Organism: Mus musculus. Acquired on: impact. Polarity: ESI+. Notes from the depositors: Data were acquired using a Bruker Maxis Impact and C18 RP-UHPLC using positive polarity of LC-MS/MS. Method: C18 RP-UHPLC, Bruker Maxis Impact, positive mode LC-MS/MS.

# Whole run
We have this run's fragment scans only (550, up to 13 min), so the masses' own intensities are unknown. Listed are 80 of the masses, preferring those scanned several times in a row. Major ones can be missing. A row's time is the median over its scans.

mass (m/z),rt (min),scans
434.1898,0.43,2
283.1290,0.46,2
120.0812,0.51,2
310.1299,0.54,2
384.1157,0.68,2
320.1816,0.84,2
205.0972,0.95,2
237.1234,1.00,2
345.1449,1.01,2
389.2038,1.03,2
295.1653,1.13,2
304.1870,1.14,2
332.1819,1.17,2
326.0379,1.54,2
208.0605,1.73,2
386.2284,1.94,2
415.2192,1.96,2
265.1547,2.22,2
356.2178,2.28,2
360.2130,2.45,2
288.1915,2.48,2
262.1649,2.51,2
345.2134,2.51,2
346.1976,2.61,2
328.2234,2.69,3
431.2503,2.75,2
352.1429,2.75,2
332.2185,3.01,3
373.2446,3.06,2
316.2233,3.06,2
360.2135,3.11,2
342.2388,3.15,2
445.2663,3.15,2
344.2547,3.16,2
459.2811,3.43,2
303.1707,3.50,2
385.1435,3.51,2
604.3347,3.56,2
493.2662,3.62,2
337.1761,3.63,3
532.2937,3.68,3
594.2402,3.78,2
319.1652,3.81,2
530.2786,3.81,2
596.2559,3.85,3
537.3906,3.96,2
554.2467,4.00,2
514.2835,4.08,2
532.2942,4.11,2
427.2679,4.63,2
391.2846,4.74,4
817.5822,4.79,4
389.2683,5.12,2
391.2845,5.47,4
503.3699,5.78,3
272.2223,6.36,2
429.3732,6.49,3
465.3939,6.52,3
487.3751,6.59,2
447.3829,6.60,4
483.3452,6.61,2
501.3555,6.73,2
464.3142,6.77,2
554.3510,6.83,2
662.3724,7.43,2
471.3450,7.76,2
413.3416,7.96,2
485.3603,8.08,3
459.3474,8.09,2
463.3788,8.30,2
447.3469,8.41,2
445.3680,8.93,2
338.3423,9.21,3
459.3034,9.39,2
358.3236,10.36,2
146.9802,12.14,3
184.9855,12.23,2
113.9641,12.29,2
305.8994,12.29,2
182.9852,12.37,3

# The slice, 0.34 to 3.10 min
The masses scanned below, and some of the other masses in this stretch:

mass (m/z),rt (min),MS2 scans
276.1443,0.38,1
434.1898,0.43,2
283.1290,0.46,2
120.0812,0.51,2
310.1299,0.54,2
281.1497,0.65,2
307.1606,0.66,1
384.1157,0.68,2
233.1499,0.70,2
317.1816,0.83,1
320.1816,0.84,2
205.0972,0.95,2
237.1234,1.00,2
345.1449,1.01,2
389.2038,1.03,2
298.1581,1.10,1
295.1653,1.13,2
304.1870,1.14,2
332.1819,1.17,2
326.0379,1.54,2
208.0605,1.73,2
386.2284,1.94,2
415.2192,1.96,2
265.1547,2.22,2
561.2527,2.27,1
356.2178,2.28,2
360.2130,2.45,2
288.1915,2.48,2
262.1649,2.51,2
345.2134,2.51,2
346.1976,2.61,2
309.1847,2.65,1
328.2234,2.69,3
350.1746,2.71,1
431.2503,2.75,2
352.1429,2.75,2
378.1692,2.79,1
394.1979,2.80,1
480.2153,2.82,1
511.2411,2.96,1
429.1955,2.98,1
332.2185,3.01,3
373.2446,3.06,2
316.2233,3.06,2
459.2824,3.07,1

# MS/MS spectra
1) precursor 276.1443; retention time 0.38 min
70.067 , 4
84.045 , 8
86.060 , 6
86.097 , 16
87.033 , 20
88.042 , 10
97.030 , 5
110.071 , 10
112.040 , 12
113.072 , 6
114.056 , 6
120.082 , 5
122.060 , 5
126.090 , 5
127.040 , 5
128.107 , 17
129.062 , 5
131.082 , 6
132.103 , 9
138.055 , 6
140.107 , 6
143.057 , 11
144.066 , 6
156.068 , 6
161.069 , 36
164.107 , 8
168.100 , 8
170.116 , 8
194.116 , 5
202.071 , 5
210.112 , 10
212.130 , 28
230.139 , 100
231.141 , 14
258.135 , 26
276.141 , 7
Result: Composition C12H22NO6+; not identified further. A better scan would help confirm this.
Peaks: 84.045 C4H6NO+ | 86.060 C4H8NO+ | 86.097 C5H12N+ | 112.040 C5H6NO2+ | 120.082 C8H10N+ | 122.060 C7H8NO+ | 127.040 C6H7O3+ | 128.107 C7H14NO+ | 132.103 C6H14NO2+ | 138.055 C7H8NO2+ | 140.107 C8H14NO+ | 144.066 C6H10NO3+ | 164.107 C10H14NO+ | 202.071 C8H12NO5+ loss of C4H10O | 210.112 C11H16NO3+ | 230.139 C11H20NO4+ loss of CH2O2 | 258.135 C12H20NO5+ loss of H2O

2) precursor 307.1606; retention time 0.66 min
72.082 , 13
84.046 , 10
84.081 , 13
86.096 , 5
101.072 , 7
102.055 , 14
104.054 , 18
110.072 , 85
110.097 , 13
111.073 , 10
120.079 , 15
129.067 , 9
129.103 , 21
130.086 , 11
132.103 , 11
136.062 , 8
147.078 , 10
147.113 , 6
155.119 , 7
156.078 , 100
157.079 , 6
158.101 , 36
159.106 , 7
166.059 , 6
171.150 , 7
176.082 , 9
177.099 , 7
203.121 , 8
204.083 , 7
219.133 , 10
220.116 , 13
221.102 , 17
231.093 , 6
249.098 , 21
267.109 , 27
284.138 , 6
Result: Low-mass fragments fit 147.113 C6H15N2O2+, 136.062 C5H6N5+, 132.103 C6H14NO2+, 130.086 C6H12NO2+, 129.103 C6H13N2O+, 110.072 C5H8N3+, 102.055 C4H8NO2+, 86.096 C5H12N+, 84.081 C5H10N+. Commonly read as 110.072 (histidine immonium), though other structures fit. No confident formula. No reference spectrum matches.

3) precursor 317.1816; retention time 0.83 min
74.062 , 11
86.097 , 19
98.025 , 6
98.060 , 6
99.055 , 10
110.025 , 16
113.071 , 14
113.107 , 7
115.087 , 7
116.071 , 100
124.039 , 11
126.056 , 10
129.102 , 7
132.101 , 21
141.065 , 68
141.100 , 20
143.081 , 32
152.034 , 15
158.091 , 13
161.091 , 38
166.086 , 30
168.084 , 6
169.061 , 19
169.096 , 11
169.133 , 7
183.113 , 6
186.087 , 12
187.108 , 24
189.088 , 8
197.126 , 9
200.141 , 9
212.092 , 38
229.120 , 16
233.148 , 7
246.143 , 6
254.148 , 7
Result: Likely formula C13H24N4O5 ([M+H]+, ion C13H25N4O5+).
Possible structures for C13H24N4O5 [M+H]+ (probability): Ala-Asn-Ile, CCC(C)C(NC(=O)C(CC(N)=O)NC(=O)C(C)N)C(=O)O (0.10) | Ala-Asn-Leu, CC(C)CC(NC(=O)C(CC(N)=O)NC(=O)C(C)N)C(=O)O (0.04) | something else (0.86)
Peaks: 86.097 C5H12N+ | 98.025 C4H4NO2+ | 98.060 C5H8NO+ | 99.055 C4H7N2O+ | 110.025 C5H4NO2+ | 113.071 C5H9N2O+ | 113.107 C6H13N2+ | 115.087 C5H11N2O+ | 116.071 C5H10NO2+ | 124.039 C6H6NO2+ | 126.056 C6H8NO2+ | 129.102 C6H13N2O+ | 141.065 C6H9N2O2+ | 143.081 C6H11N2O2+ | 152.034 C7H6NO3+ | 161.091 C6H13N2O3+ | 166.086 C9H12NO2+ | 169.061 C7H9N2O3+ | 169.096 C8H13N2O2+ | 169.133 C9H17N2O+ | 183.113 C9H15N2O2+ | 186.087 C7H12N3O3+ | 187.108 C8H15N2O3+ | 189.088 C7H13N2O4+ | 212.092 C10H14NO4+

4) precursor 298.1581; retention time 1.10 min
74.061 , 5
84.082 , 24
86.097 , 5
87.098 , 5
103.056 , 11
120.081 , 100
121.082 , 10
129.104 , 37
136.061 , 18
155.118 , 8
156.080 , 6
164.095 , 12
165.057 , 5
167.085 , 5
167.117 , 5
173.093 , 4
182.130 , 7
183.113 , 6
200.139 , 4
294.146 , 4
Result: Low-mass fragments fit 155.118 C8H15N2O+, 120.081 C8H10N+. Commonly read as 120.081 (phenylalanine immonium), though other structures fit. No confident formula. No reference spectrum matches.

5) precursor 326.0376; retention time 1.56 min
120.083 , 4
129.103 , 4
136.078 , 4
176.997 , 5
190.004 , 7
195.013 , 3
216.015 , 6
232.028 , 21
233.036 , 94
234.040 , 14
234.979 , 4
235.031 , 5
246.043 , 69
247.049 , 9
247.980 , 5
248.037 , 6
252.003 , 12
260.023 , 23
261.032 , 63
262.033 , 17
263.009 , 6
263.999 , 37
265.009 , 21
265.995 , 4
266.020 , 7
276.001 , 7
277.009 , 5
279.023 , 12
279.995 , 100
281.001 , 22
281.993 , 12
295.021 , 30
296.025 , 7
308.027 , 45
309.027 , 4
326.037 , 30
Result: [M+H]+ of C11H11N5O3S2, probably Urothion, CSc1c(C(O)CO)sc2nc3nc(N)[nH]c(=O)c3nc12.
Possible structures for C11H11N5O3S2 [M+H]+ (probability): Urothion, CSc1c(C(O)CO)sc2nc3nc(N)[nH]c(=O)c3nc12 (0.78) | something else (0.22)
Peaks: 232.028 C9H6N5OS+ loss of C2H6O2S | 233.036 C9H7N5OS+• | 252.003 C10H8N2O2S2+• | 260.023 C10H6N5O2S+ | 261.032 C10H7N5O2S+• | 265.009 C9H7N5OS2+• | 276.001 C10H6N5OS2+ | 279.995 C9H6N5O2S2+ loss of C2H6O | 308.027 C11H10N5O2S2+ loss of H2O | 326.037 C11H12N5O3S2+ precursor

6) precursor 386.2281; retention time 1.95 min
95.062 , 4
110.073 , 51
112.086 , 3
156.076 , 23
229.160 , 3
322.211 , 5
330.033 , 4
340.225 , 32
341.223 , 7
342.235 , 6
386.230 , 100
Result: Ion formula probably C18H32N3O6+. Class: Carboxylic acids and derivatives.
Peaks: 156.076 C6H10N3O2+ | 340.225 C17H30N3O4+ loss of CH2O2 | 386.230 C18H32N3O6+ precursor

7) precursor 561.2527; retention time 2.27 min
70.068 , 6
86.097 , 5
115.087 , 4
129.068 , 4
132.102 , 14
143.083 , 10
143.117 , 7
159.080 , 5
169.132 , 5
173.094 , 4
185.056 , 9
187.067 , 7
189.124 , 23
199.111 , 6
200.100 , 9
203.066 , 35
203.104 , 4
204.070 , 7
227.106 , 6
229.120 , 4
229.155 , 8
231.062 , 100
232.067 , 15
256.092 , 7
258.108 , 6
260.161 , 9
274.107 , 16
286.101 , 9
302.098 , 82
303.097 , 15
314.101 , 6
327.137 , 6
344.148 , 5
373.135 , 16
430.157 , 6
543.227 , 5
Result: Likely formula C22H36N6O11 ([M+H]+, ion C22H37N6O11+).
Peaks: 86.097 C5H12N+ | 115.087 C5H11N2O+ | 132.102 C6H14NO2+ | 143.117 C7H15N2O+ | 189.124 C8H17N2O3+ | 199.111 C14H15O+ | 203.066 C7H11N2O5+ | 229.120 C11H13N6+ | 229.155 C11H21N2O3+ | 256.092 C10H14N3O5+ | 258.108 C10H16N3O5+ | 260.161 C11H22N3O4+ | 274.107 C15H16NO4+ | 302.098 C11H16N3O7+ | 303.097 C15H15N2O5+ | 373.135 C14H21N4O8+ | 430.157 C16H24N5O9+

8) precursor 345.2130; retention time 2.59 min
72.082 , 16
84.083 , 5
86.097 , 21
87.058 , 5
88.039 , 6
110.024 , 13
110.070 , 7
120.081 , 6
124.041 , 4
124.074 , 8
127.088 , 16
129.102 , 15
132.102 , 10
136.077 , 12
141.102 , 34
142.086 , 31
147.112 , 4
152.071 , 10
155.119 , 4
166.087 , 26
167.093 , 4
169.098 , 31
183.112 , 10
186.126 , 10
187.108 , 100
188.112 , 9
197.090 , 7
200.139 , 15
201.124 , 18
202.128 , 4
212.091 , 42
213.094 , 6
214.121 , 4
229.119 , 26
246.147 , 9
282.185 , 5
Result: Likely formula C15H28N4O5 ([M+H]+, ion C15H29N4O5+).
Possible structures for C15H28N4O5 [M+H]+ (probability): Val-Asn-Leu, CC(C)CC(NC(=O)C(CC(N)=O)NC(=O)C(N)C(C)C)C(=O)O (0.15) | Val-Asn-Ile, CCC(C)C(NC(=O)C(CC(N)=O)NC(=O)C(N)C(C)C)C(=O)O (0.05) | something else (0.80)
Peaks: 86.097 C5H12N+ | 88.039 C3H6NO2+ | 110.024 C5H4NO2+ | 120.081 C8H10N+ | 129.102 C6H13N2O+ | 132.102 C6H14NO2+ | 136.077 C8H10NO+ | 141.102 C7H13N2O+ | 142.086 C7H12NO2+ | 152.071 C8H10NO2+ | 166.087 C9H12NO2+ | 169.098 C8H13N2O2+ | 187.108 C8H15N2O3+ | 200.139 C9H18N3O2+ | 201.124 C9H17N2O3+ | 212.091 C8H12N4O3+• | 229.119 C10H17N2O4+

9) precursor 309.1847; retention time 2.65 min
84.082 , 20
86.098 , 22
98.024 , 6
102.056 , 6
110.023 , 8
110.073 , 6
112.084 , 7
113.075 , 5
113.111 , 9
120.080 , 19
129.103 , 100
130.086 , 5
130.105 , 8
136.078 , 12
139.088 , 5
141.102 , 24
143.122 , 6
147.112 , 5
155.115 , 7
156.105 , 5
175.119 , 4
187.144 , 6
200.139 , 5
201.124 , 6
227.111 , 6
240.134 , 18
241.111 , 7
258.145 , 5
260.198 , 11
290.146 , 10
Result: Low-mass fragments fit 147.112 C6H15N2O2+, 129.103 C6H13N2O+, 98.024 C4H4NO2+. No confident formula. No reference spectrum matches.

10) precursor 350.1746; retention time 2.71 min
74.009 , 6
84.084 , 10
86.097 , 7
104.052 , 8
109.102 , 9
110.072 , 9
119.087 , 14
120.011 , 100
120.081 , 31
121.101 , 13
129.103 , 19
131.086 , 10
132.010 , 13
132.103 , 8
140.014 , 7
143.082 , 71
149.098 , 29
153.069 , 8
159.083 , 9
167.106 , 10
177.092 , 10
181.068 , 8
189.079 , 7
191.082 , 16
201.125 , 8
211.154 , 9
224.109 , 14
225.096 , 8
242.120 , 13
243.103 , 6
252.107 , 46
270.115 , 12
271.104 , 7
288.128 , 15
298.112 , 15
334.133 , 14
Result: Likely formula C14H27N3O5S ([M+H]+, ion C14H28N3O5S+). Class: Carboxylic acids and derivatives. A better scan would help confirm this.
Possible structures for C14H27N3O5S [M+H]+ (probability): Ser-Met-Leu, CSCCC(NC(=O)C(N)CO)C(=O)NC(CC(C)C)C(=O)O (0.10) | Ser-Met-Ile, CCC(C)C(NC(=O)C(CCSC)NC(=O)C(N)CO)C(=O)O (0.04) | something else (0.86)
Peaks: 86.097 C5H12N+ | 109.102 C8H13+ | 110.072 C5H8N3+ | 120.011 C3H6NO2S+ | 120.081 C8H10N+ | 121.101 C9H13+ | 129.103 C6H13N2O+ | 131.086 C10H11+ | 132.103 C6H14NO2+ | 143.082 C6H11N2O2+ | 153.069 C4H13N2O2S+ | 167.106 C10H15O2+ | 177.092 C11H13O2+ | 181.068 C10H13OS+ | 191.082 C10H11N2O2+ | 270.115 C13H20NO3S+ | 288.128 C13H22NO4S+ loss of CH6N2O

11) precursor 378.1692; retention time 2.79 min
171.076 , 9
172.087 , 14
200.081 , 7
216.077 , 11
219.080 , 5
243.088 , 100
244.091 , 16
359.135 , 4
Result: Low-mass fragments fit 172.087 C10H10N3+, 171.076 C7H11N2O3+. Formula candidates: C15H28N3O6S+ 0.17. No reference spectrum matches.

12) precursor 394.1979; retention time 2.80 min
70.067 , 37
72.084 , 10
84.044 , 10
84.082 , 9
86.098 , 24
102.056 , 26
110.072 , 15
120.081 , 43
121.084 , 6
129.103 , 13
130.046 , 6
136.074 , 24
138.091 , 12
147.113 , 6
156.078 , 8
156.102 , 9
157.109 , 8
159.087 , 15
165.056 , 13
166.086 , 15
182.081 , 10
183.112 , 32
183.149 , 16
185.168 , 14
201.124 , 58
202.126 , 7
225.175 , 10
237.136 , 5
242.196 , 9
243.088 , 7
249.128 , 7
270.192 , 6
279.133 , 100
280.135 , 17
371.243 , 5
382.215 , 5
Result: Ion formula probably C19H28N3O6+.
Peaks: 84.044 C4H6NO+ | 102.056 C4H8NO2+ | 120.081 C8H10N+ | 129.103 C6H13N2O+ | 138.091 C8H12NO+ | 147.113 C6H15N2O2+ | 156.102 C8H14NO2+ | 166.086 C9H12NO2+ | 182.081 C9H12NO3+ | 183.112 C9H15N2O2+ | 183.149 C10H19N2O+ | 201.124 C9H17N2O3+ | 249.128 C18H17O+ | 279.133 C14H19N2O4+

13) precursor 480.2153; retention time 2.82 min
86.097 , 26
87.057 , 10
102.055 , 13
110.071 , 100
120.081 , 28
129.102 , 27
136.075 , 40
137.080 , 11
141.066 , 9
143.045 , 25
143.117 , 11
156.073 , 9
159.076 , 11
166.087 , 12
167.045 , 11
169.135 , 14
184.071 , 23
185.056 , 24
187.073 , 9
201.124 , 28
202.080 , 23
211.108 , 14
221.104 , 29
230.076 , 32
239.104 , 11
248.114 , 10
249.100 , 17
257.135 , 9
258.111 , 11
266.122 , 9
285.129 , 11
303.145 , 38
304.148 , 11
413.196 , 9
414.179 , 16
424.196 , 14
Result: Low-mass fragments fit 167.045 C7H7N2O3+, 166.087 C9H12NO2+, 159.076 C6H11N2O3+, 143.045 C5H7N2O3+, 141.066 C6H9N2O2+, 120.081 C8H10N+, 110.071 C5H8N3+, 102.055 C4H8NO2+. Commonly read as 120.081 (phenylalanine immonium), 110.071 (histidine immonium), though other structures fit. No confident formula. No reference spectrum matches.

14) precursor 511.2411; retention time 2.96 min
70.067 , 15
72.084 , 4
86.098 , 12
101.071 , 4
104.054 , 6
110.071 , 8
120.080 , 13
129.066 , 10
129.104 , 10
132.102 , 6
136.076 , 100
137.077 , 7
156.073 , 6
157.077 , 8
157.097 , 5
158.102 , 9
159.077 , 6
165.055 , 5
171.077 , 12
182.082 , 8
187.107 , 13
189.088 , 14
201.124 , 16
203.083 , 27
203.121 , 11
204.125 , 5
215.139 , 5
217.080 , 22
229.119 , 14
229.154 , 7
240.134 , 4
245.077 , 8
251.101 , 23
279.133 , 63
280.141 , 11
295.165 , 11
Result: Low-mass fragments fit 171.077 C7H11N2O3+, 159.077 C6H11N2O3+, 157.077 C10H9N2+, 136.076 C8H10NO+, 132.102 C6H14NO2+, 129.066 C5H9N2O2+, 120.080 C8H10N+, 110.071 C5H8N3+. Commonly read as 136.076 (tyrosine immonium), though other structures fit. Formula candidates: C26H36N2NaO7+ 0.11. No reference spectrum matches.

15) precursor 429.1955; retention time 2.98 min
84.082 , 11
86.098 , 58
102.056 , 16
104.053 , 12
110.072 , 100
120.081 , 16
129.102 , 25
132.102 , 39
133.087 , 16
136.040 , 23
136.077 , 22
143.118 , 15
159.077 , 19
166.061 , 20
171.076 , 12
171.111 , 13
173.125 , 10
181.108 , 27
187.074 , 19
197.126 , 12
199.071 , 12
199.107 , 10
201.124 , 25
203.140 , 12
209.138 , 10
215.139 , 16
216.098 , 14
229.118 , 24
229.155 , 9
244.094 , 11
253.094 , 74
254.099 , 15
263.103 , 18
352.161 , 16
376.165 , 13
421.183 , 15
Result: Low-mass fragments fit 171.076 C7H11N2O3+, 159.077 C6H11N2O3+, 143.118 C7H15N2O+, 133.087 C6H13O3+, 132.102 C6H14NO2+, 120.081 C8H10N+. Commonly read as 133.087 (polyethylene glycol unit), 120.081 (phenylalanine immonium), though other structures fit. No confident formula. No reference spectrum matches.

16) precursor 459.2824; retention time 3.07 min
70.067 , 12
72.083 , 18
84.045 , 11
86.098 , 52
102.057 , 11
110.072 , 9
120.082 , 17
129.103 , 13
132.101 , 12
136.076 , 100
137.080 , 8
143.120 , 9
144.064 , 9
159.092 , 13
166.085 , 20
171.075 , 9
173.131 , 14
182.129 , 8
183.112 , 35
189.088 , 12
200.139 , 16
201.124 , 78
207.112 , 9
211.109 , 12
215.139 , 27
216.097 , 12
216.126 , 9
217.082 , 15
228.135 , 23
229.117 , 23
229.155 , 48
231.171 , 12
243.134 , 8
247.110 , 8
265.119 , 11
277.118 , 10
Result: Likely formula C21H38N4O7 ([M+H]+, ion C21H39N4O7+).
Peaks: 110.072 C5H8N3+ | 120.082 C8H10N+ | 129.103 C6H13N2O+ | 136.076 C8H10NO+ | 159.092 C10H11N2+ | 166.085 C7H10N4O+• | 182.129 C9H16N3O+ | 183.112 C9H15N2O2+ | 189.088 C7H13N2O4+ | 200.139 C9H18N3O2+ | 201.124 C9H17N2O3+ | 207.112 C11H15N2O2+ | 215.139 C10H19N2O3+ | 217.082 C8H13N2O5+ | 228.135 C10H18N3O3+ | 229.155 C11H21N2O3+ | 231.171 C11H23N2O3+ | 243.134 C11H19N2O4+

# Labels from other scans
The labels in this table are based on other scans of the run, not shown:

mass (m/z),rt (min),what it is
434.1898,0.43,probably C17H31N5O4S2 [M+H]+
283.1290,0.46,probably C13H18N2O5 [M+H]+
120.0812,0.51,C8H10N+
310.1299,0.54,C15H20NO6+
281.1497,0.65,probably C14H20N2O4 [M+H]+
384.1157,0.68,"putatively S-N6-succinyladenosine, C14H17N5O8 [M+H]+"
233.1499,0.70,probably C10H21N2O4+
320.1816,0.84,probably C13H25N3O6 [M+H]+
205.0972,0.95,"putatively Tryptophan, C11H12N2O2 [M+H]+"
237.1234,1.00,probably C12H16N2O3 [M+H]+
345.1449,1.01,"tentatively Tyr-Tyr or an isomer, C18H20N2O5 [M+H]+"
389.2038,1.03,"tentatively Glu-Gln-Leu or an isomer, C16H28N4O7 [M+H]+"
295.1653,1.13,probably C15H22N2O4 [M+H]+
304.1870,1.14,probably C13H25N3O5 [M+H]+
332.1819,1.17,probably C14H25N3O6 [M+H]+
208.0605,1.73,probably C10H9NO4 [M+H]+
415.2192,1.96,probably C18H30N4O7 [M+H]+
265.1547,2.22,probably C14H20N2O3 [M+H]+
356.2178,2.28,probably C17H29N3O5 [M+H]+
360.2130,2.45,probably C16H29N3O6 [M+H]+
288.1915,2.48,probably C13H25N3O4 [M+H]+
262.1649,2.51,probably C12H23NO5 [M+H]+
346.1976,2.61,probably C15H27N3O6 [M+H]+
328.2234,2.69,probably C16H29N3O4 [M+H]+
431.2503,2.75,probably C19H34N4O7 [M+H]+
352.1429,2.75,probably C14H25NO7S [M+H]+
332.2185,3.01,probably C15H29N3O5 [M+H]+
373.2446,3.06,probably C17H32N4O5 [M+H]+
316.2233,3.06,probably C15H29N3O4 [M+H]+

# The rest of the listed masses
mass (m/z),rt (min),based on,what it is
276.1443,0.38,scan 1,probably C12H22NO6+
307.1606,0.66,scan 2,unknown
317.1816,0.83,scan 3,probably C13H24N4O5 [M+H]+
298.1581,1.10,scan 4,unknown
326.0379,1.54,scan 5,"likely Urothion, C11H11N5O3S2 [M+H]+"
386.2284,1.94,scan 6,tentatively C18H32N3O6+
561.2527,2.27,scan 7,probably C22H36N6O11 [M+H]+
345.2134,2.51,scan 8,probably C15H28N4O5 [M+H]+
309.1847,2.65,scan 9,unknown
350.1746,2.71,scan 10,probably C14H27N3O5S [M+H]+
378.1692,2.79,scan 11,unknown
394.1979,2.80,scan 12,tentatively C19H28N3O6+
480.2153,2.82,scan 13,unknown
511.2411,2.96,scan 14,unknown
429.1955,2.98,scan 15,unknown
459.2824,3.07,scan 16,probably C21H38N4O7 [M+H]+